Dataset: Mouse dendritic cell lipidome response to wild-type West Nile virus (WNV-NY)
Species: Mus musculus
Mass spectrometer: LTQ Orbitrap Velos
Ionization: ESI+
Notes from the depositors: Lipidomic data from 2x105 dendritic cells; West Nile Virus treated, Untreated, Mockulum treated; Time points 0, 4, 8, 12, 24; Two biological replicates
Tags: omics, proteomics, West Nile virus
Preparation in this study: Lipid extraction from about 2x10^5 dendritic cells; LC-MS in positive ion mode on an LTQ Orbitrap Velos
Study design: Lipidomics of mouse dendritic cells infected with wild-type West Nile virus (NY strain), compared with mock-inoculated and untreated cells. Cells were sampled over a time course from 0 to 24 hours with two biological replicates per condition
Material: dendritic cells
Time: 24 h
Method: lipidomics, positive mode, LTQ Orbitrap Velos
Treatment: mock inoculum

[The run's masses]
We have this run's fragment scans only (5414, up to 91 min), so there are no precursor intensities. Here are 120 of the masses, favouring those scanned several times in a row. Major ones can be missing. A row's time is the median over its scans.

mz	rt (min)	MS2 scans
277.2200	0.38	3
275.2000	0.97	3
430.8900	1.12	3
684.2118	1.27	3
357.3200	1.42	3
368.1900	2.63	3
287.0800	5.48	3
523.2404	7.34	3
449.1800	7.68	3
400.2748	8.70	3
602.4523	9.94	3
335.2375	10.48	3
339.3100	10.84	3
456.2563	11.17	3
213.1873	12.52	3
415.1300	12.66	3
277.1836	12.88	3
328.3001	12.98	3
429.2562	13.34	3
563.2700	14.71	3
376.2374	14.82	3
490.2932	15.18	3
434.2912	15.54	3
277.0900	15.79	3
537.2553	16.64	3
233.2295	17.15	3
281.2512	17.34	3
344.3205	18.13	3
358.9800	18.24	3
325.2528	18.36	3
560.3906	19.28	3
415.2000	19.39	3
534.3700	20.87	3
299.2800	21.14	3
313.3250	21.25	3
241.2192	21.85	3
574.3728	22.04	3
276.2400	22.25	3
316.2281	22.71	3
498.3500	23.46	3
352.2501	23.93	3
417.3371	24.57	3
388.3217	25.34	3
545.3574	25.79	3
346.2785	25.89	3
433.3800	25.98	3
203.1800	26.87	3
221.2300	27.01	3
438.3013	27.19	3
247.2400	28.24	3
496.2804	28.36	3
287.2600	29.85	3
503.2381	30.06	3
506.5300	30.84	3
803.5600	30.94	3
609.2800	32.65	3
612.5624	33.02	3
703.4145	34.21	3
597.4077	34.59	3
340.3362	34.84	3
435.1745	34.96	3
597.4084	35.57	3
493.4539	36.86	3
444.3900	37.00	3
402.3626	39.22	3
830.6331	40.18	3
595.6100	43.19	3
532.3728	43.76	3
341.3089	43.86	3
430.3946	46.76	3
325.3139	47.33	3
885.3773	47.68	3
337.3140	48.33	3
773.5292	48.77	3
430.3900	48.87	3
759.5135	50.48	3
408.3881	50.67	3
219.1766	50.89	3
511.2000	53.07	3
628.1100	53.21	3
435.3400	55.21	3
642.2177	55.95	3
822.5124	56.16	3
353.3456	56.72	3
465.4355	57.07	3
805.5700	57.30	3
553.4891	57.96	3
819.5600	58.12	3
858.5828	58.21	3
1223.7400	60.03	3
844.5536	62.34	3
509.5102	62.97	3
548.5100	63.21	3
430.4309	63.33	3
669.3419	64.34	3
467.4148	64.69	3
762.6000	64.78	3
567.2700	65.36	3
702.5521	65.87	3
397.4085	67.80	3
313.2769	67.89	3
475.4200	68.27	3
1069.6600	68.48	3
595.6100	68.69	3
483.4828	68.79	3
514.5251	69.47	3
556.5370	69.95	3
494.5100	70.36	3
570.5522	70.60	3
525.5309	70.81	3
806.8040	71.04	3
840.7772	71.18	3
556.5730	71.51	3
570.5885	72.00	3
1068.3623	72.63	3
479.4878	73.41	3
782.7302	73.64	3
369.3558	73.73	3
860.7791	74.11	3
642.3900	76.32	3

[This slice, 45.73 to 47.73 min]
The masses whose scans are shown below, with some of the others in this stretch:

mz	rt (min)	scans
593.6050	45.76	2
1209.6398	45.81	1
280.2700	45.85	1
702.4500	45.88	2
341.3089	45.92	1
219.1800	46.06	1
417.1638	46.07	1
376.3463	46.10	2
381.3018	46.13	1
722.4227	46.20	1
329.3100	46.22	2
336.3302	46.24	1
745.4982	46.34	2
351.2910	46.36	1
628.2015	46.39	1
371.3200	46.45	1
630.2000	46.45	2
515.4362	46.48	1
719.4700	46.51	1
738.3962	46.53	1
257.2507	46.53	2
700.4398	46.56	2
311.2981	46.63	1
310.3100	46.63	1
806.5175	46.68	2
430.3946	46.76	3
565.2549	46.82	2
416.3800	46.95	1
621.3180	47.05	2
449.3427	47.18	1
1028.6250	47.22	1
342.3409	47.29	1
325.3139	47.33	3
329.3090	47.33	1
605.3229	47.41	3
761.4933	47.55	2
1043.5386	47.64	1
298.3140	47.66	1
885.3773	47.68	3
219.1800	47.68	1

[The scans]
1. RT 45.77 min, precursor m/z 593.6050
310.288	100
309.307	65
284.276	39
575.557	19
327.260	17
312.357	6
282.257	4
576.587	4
The ion is C38H77N2O2+. A better scan would help confirm this.

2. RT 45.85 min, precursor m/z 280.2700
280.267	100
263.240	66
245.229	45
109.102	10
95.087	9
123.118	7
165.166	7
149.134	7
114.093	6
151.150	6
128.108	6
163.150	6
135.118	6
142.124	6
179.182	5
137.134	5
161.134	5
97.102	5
No confident match or formula.

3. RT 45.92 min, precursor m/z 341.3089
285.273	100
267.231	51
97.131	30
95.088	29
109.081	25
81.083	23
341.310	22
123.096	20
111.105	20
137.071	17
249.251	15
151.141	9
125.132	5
Ion formula probably C21H41O3+. A better scan would help confirm this. Much of the strong signal is not assigned to this ion.

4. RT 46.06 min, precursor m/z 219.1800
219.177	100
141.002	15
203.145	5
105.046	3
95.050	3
Unassigned.

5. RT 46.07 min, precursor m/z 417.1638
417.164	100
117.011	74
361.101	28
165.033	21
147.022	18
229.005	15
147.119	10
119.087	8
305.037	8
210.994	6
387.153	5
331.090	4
Tentatively CC(C)(C)c1ccc(OP2OCC3(COP(O)OC3)CO2)c(C(C)(C)C)c1 or a related isomer (C19H30O6P2, [M+H]+).
Peak assignments:
- m/z 417.164 precursor
- m/z 387.153 C18H29O5P2+ (CH2O lost)
- m/z 361.101 C15H23O6P2+ (C4H8 lost)
- m/z 331.090 C14H21O5P2+ (C5H10O lost)
- m/z 305.037 C11H15O6P2+
- m/z 229.005 C5H11O6P2+
- m/z 210.994 C5H9O5P2+
- m/z 147.119 C11H15+
- m/z 147.022 C5H8O3P+
- m/z 119.087 C9H11+
Candidates for C19H30O6P2 [M+H]+, with the chance of each:
- CC(C)(C)c1ccc(OP2OCC3(COP(O)OC3)CO2)c(C(C)(C)C)c1: 35%
- CC(C)(C)c1cccc(C(C)(C)C)c1OP1OCC2(COP(O)OC2)CO1 (in silico): 3%
- none of these: 62%

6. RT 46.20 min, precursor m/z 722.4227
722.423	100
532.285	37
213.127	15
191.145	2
C42H57N3NaO6+; most likely C42H57N3O6 as [M+Na]+. No structure assigned. Likely class: Benzene and substituted derivatives.
Peak assignments:
- m/z 722.423 precursor
- m/z 213.127 C13H18NaO+
- m/z 191.145 C13H19O+

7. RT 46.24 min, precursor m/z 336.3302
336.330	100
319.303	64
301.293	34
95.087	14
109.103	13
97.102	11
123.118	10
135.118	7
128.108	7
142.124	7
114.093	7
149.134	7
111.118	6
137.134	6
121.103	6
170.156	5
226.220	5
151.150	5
The ion is C22H42NO+.
Peak assignments:
- m/z 336.330 precursor
- m/z 319.303 C22H39O+ (NH3 lost)
- m/z 301.293 C22H37+ (H2O + NH3 lost)
- m/z 226.220 C14H28NO+
- m/z 170.156 C10H20NO+
- m/z 151.150 C11H19+
- m/z 149.134 C11H17+
- m/z 142.124 C8H16NO+
- m/z 137.134 C10H17+
- m/z 135.118 C10H15+
- m/z 128.108 C7H14NO+
- m/z 123.118 C9H15+
- m/z 121.103 C9H13+
- m/z 114.093 C6H12NO+
- m/z 111.118 C8H15+
- m/z 109.103 C8H13+
- m/z 97.102 C7H13+
- m/z 95.087 C7H11+

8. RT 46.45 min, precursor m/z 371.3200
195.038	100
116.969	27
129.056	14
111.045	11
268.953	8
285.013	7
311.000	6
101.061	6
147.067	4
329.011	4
The ion is C22H43O4+. Much of the strong signal is not assigned to this ion.

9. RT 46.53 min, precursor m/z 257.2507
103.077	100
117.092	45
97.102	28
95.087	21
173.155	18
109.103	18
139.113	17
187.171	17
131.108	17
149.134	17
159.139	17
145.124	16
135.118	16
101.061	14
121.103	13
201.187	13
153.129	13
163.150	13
Ion formula probably C16H33O2+.
Peak assignments:
- m/z 201.187 C12H25O2+ (C4H8 lost)
- m/z 187.171 C11H23O2+ (C5H10 lost)
- m/z 173.155 C10H21O2+ (C6H12 lost)
- m/z 159.139 C9H19O2+ (C7H14 lost)
- m/z 145.124 C8H17O2+
- m/z 139.113 C9H15O+
- m/z 135.118 C10H15+
- m/z 131.108 C7H15O2+
- m/z 121.103 C9H13+
- m/z 117.092 C6H13O2+
- m/z 109.103 C8H13+
- m/z 103.077 C5H11O2+
- m/z 101.061 C5H9O2+
- m/z 97.102 C7H13+
- m/z 95.087 C7H11+
Candidates for C16H32O2 [M+H]+, with the chance of each:
- Methyl pentadecanoate, CCCCCCCCCCCCCCC(=O)OC: 18%
- none of these: 82%

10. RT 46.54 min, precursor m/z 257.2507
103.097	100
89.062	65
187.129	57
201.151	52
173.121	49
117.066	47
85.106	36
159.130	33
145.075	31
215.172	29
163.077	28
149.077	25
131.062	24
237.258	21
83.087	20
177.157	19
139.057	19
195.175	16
Ion formula probably C16H33O2+. A better scan would help confirm this. Much of the strong signal is not assigned to this ion.

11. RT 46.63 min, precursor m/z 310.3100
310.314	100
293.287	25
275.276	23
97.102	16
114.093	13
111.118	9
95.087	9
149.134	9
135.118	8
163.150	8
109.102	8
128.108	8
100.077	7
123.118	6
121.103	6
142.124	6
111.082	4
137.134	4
Fragments with one fitting formula: 123.118 C9H15+, 111.118 C8H15+, 109.102 C8H13+, 100.077 C5H10NO+, 97.102 C7H13+, 95.087 C7H11+.

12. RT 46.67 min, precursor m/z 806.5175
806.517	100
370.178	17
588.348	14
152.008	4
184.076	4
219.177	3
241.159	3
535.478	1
Tentatively CC(C)Cc1cc(Cn2c(=O)n(Cc3cc(CC(C)C)c(O)c(C(C)(C)C)c3)c(=O)n(Cc3cc(CC(C)C)c(O)c(C(C)(C)C)c3)c2=O)cc(C(C)(C)C)c1O or a related isomer (C48H69N3O6, [M+Na]+).
Peak assignments:
- m/z 806.517 precursor
- m/z 370.178 C18H25N3NaO4+
- m/z 241.159 C15H22NaO+
- m/z 219.177 C15H23O+
- m/z 184.076 C10H11NNaO+
- m/z 152.008 C3H3N3NaO3+

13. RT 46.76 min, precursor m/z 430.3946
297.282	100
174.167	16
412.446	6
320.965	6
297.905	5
The ion is C25H52NO4+. Likely class: Fatty Acyls. A better scan would help confirm this.
Peak assignments:
- m/z 297.282 C19H37O2+

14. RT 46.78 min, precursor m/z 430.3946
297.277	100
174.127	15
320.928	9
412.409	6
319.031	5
The ion is C25H52NO4+. A better scan would help confirm this.

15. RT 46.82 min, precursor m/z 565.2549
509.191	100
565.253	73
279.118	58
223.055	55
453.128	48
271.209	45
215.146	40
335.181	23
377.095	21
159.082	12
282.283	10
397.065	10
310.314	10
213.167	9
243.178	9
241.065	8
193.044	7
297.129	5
Ion formula probably C29H43O7P2+.
Peak assignments:
- m/z 565.253 precursor
- m/z 509.191 C25H35O7P2+ (C4H8 lost)
- m/z 453.128 C21H27O7P2+
- m/z 397.065 C17H19O7P2+
- m/z 377.095 C15H23O7P2+
- m/z 335.181 C19H28O3P+
- m/z 297.129 C15H22O4P+
- m/z 279.118 C15H20O3P+
- m/z 271.209 C19H27O+
- m/z 243.178 C17H23O+
- m/z 241.065 C11H14O4P+
- m/z 223.055 C11H12O3P+
- m/z 215.146 C15H19O+
- m/z 213.167 C16H21+
- m/z 159.082 C11H11O+

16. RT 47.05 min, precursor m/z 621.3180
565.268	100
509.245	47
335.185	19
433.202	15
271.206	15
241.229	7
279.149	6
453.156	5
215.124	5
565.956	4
The ion is C33H51O7P2+. A better scan would help confirm this.

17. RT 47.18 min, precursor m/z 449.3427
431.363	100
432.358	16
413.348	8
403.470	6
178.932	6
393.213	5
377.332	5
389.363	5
Ion formula probably C26H45N2O4+. A better scan would help confirm this. Much of the strong signal is not assigned to this ion.

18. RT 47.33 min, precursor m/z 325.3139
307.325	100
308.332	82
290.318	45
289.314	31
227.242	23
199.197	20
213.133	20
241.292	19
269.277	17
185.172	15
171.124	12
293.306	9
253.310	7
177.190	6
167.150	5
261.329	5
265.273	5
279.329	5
The ion is C21H41O2+. A better scan would help confirm this. Much of the strong signal is not assigned to this ion.

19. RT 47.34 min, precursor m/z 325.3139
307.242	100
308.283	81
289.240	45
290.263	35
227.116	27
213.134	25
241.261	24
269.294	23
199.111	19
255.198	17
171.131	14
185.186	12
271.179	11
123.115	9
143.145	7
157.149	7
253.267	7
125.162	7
The ion is C21H41O2+. A better scan would help confirm this. Much of the strong signal is not assigned to this ion.

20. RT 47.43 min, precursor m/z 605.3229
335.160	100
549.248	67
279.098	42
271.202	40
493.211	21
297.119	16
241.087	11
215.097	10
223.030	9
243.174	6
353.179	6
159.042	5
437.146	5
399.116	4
Likely Bis (2,4-di-tert-butylphenyl) pentaerythritol diphosphite, CC(C)(C)c1ccc(OP2OCC3(CO2)COP(Oc2ccc(C(C)(C)C)cc2C(C)(C)C)OC3)c(C(C)(C)C)c1 (C33H50O6P2, [M+H]+). A better scan would help confirm this.
Peak assignments:
- m/z 399.116 C18H25O6P2+
- m/z 223.030 C7H13O4P2+
Candidates for C33H50O6P2 [M+H]+, with the chance of each:
- Bis (2,4-di-tert-butylphenyl) pentaerythritol diphosphite, CC(C)(C)c1ccc(OP2OCC3(CO2)COP(Oc2ccc(C(C)(C)C)cc2C(C)(C)C)OC3)c(C(C)(C)C)c1: 73%
- none of these: 27%

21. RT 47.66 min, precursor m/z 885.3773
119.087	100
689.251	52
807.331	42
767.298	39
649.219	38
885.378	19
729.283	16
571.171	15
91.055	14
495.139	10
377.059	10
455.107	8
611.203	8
C53H59O8P2+; most likely C53H58O8P2 as [M+H]+. No structure assigned.
Peak assignments:
- m/z 885.378 precursor
- m/z 807.331 C47H53O8P2+ (C6H6 lost)
- m/z 729.283 C41H47O8P2+
- m/z 571.171 C29H33O8P2+
- m/z 455.107 C20H25O8P2+
- m/z 377.059 C14H19O8P2+
- m/z 119.087 C9H11+
- m/z 91.055 C7H7+
Candidates for C53H58O8P2 [M+H]+, with the chance of each:
- CC(C)(c1ccccc1)c1ccc(OP2(=O)OCC3(CO2)COP(=O)(Oc2ccc(C(C)(C)c4ccccc4)cc2C(C)(C)c2ccccc2)OC3)c(C(C)(C)c2ccccc2)c1: 41%
- none of these: 59%

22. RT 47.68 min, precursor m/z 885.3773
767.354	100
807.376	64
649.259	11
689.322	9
[M+H]+ of C53H58O8P2; best candidate, uncertain: CC(C)(c1ccccc1)c1ccc(OP2(=O)OCC3(CO2)COP(=O)(Oc2ccc(C(C)(C)c4ccccc4)cc2C(C)(C)c2ccccc2)OC3)c(C(C)(C)c2ccccc2)c1. A better scan would help confirm this.
Peak assignments:
- m/z 767.354 C49H53O4P2+
- m/z 649.259 C43H38O4P+
Candidates for C53H58O8P2 [M+H]+, with the chance of each:
- CC(C)(c1ccccc1)c1ccc(OP2(=O)OCC3(CO2)COP(=O)(Oc2ccc(C(C)(C)c4ccccc4)cc2C(C)(C)c2ccccc2)OC3)c(C(C)(C)c2ccccc2)c1: 64%
- none of these: 36%

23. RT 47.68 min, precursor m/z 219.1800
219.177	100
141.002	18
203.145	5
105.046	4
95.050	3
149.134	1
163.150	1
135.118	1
Unknown.

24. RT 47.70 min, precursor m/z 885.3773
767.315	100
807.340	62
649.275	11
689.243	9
[M+H]+ of C53H58O8P2; best candidate, uncertain: CC(C)(c1ccccc1)c1ccc(OP2(=O)OCC3(CO2)COP(=O)(Oc2ccc(C(C)(C)c4ccccc4)cc2C(C)(C)c2ccccc2)OC3)c(C(C)(C)c2ccccc2)c1. A better scan would help confirm this.
Peak assignments:
- m/z 767.315 C48H49O5P2+
Candidates for C53H58O8P2 [M+H]+, with the chance of each:
- CC(C)(c1ccccc1)c1ccc(OP2(=O)OCC3(CO2)COP(=O)(Oc2ccc(C(C)(C)c4ccccc4)cc2C(C)(C)c2ccccc2)OC3)c(C(C)(C)c2ccccc2)c1: 64%
- none of these: 36%

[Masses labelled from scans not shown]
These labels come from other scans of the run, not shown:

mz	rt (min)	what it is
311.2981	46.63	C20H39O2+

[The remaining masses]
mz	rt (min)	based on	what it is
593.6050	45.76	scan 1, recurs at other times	probably C38H77N2O2+ (perhaps background, or a peak's tail)
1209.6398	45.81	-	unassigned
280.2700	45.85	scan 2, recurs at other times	unassigned (perhaps background, or a peak's tail)
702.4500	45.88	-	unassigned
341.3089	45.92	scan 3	tentatively C21H41O3+ (the spectrum may be mixed)
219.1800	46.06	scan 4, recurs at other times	unassigned (perhaps background, or a peak's tail)
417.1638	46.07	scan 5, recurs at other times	tentatively CC(C)(C)c1ccc(OP2OCC3(COP(O)OC3)CO2)c(C(C)(C)C)c1 or an isomer, C19H30O6P2 [M+H]+, usually a lab contaminant (perhaps background, or a peak's tail)
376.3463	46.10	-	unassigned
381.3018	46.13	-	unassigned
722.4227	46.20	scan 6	probably C42H57N3O6 [M+Na]+
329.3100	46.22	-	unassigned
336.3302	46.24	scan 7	C22H42NO+
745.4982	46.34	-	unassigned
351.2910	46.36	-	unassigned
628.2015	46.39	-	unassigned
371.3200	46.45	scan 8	probably C22H43O4+ (the spectrum may be mixed)
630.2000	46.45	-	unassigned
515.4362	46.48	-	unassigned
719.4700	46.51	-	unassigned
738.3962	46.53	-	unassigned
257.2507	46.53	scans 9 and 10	tentatively C16H33O2+
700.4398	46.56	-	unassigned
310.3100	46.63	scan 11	unassigned
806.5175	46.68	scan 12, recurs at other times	tentatively CC(C)Cc1cc(Cn2c(=O)n(Cc3cc(CC(C)C)c(O)c(C(C)(C)C)c3)c(=O)n(Cc3cc(CC(C)C)c(O)c(C(C)(C)C)c3)c2=O)cc(C(C)(C)C)c1O or an isomer, C48H69N3O6 [M+Na]+, usually a lab contaminant (perhaps background, or a peak's tail)
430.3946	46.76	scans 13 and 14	probably C25H52NO4+
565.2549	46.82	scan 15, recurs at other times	tentatively C29H43O7P2+ (perhaps background, or a peak's tail)
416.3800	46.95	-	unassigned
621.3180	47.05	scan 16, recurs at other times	probably C33H51O7P2+ (perhaps background, or a peak's tail)
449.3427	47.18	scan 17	tentatively C26H45N2O4+ (the spectrum may be mixed)
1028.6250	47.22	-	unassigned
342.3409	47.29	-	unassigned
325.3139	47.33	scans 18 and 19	probably C21H41O2+ (the spectrum may be mixed)
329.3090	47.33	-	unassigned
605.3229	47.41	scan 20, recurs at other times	likely Bis (2,4-di-tert-butylphenyl) pentaerythritol diphosphite, C33H50O6P2 [M+H]+, usually a lab contaminant (perhaps background, or a peak's tail)
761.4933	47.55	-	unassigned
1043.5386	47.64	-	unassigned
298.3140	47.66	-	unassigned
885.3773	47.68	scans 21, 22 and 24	tentatively CC(C)(c1ccccc1)c1ccc(OP2(=O)OCC3(CO2)COP(=O)(Oc2ccc(C(C)(C)c4ccccc4)cc2C(C)(C)c2ccccc2)OC3)c(C(C)(C)c2ccccc2)c1, C53H58O8P2 [M+H]+, usually a lab contaminant
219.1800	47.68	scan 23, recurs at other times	unassigned (perhaps background, or a peak's tail)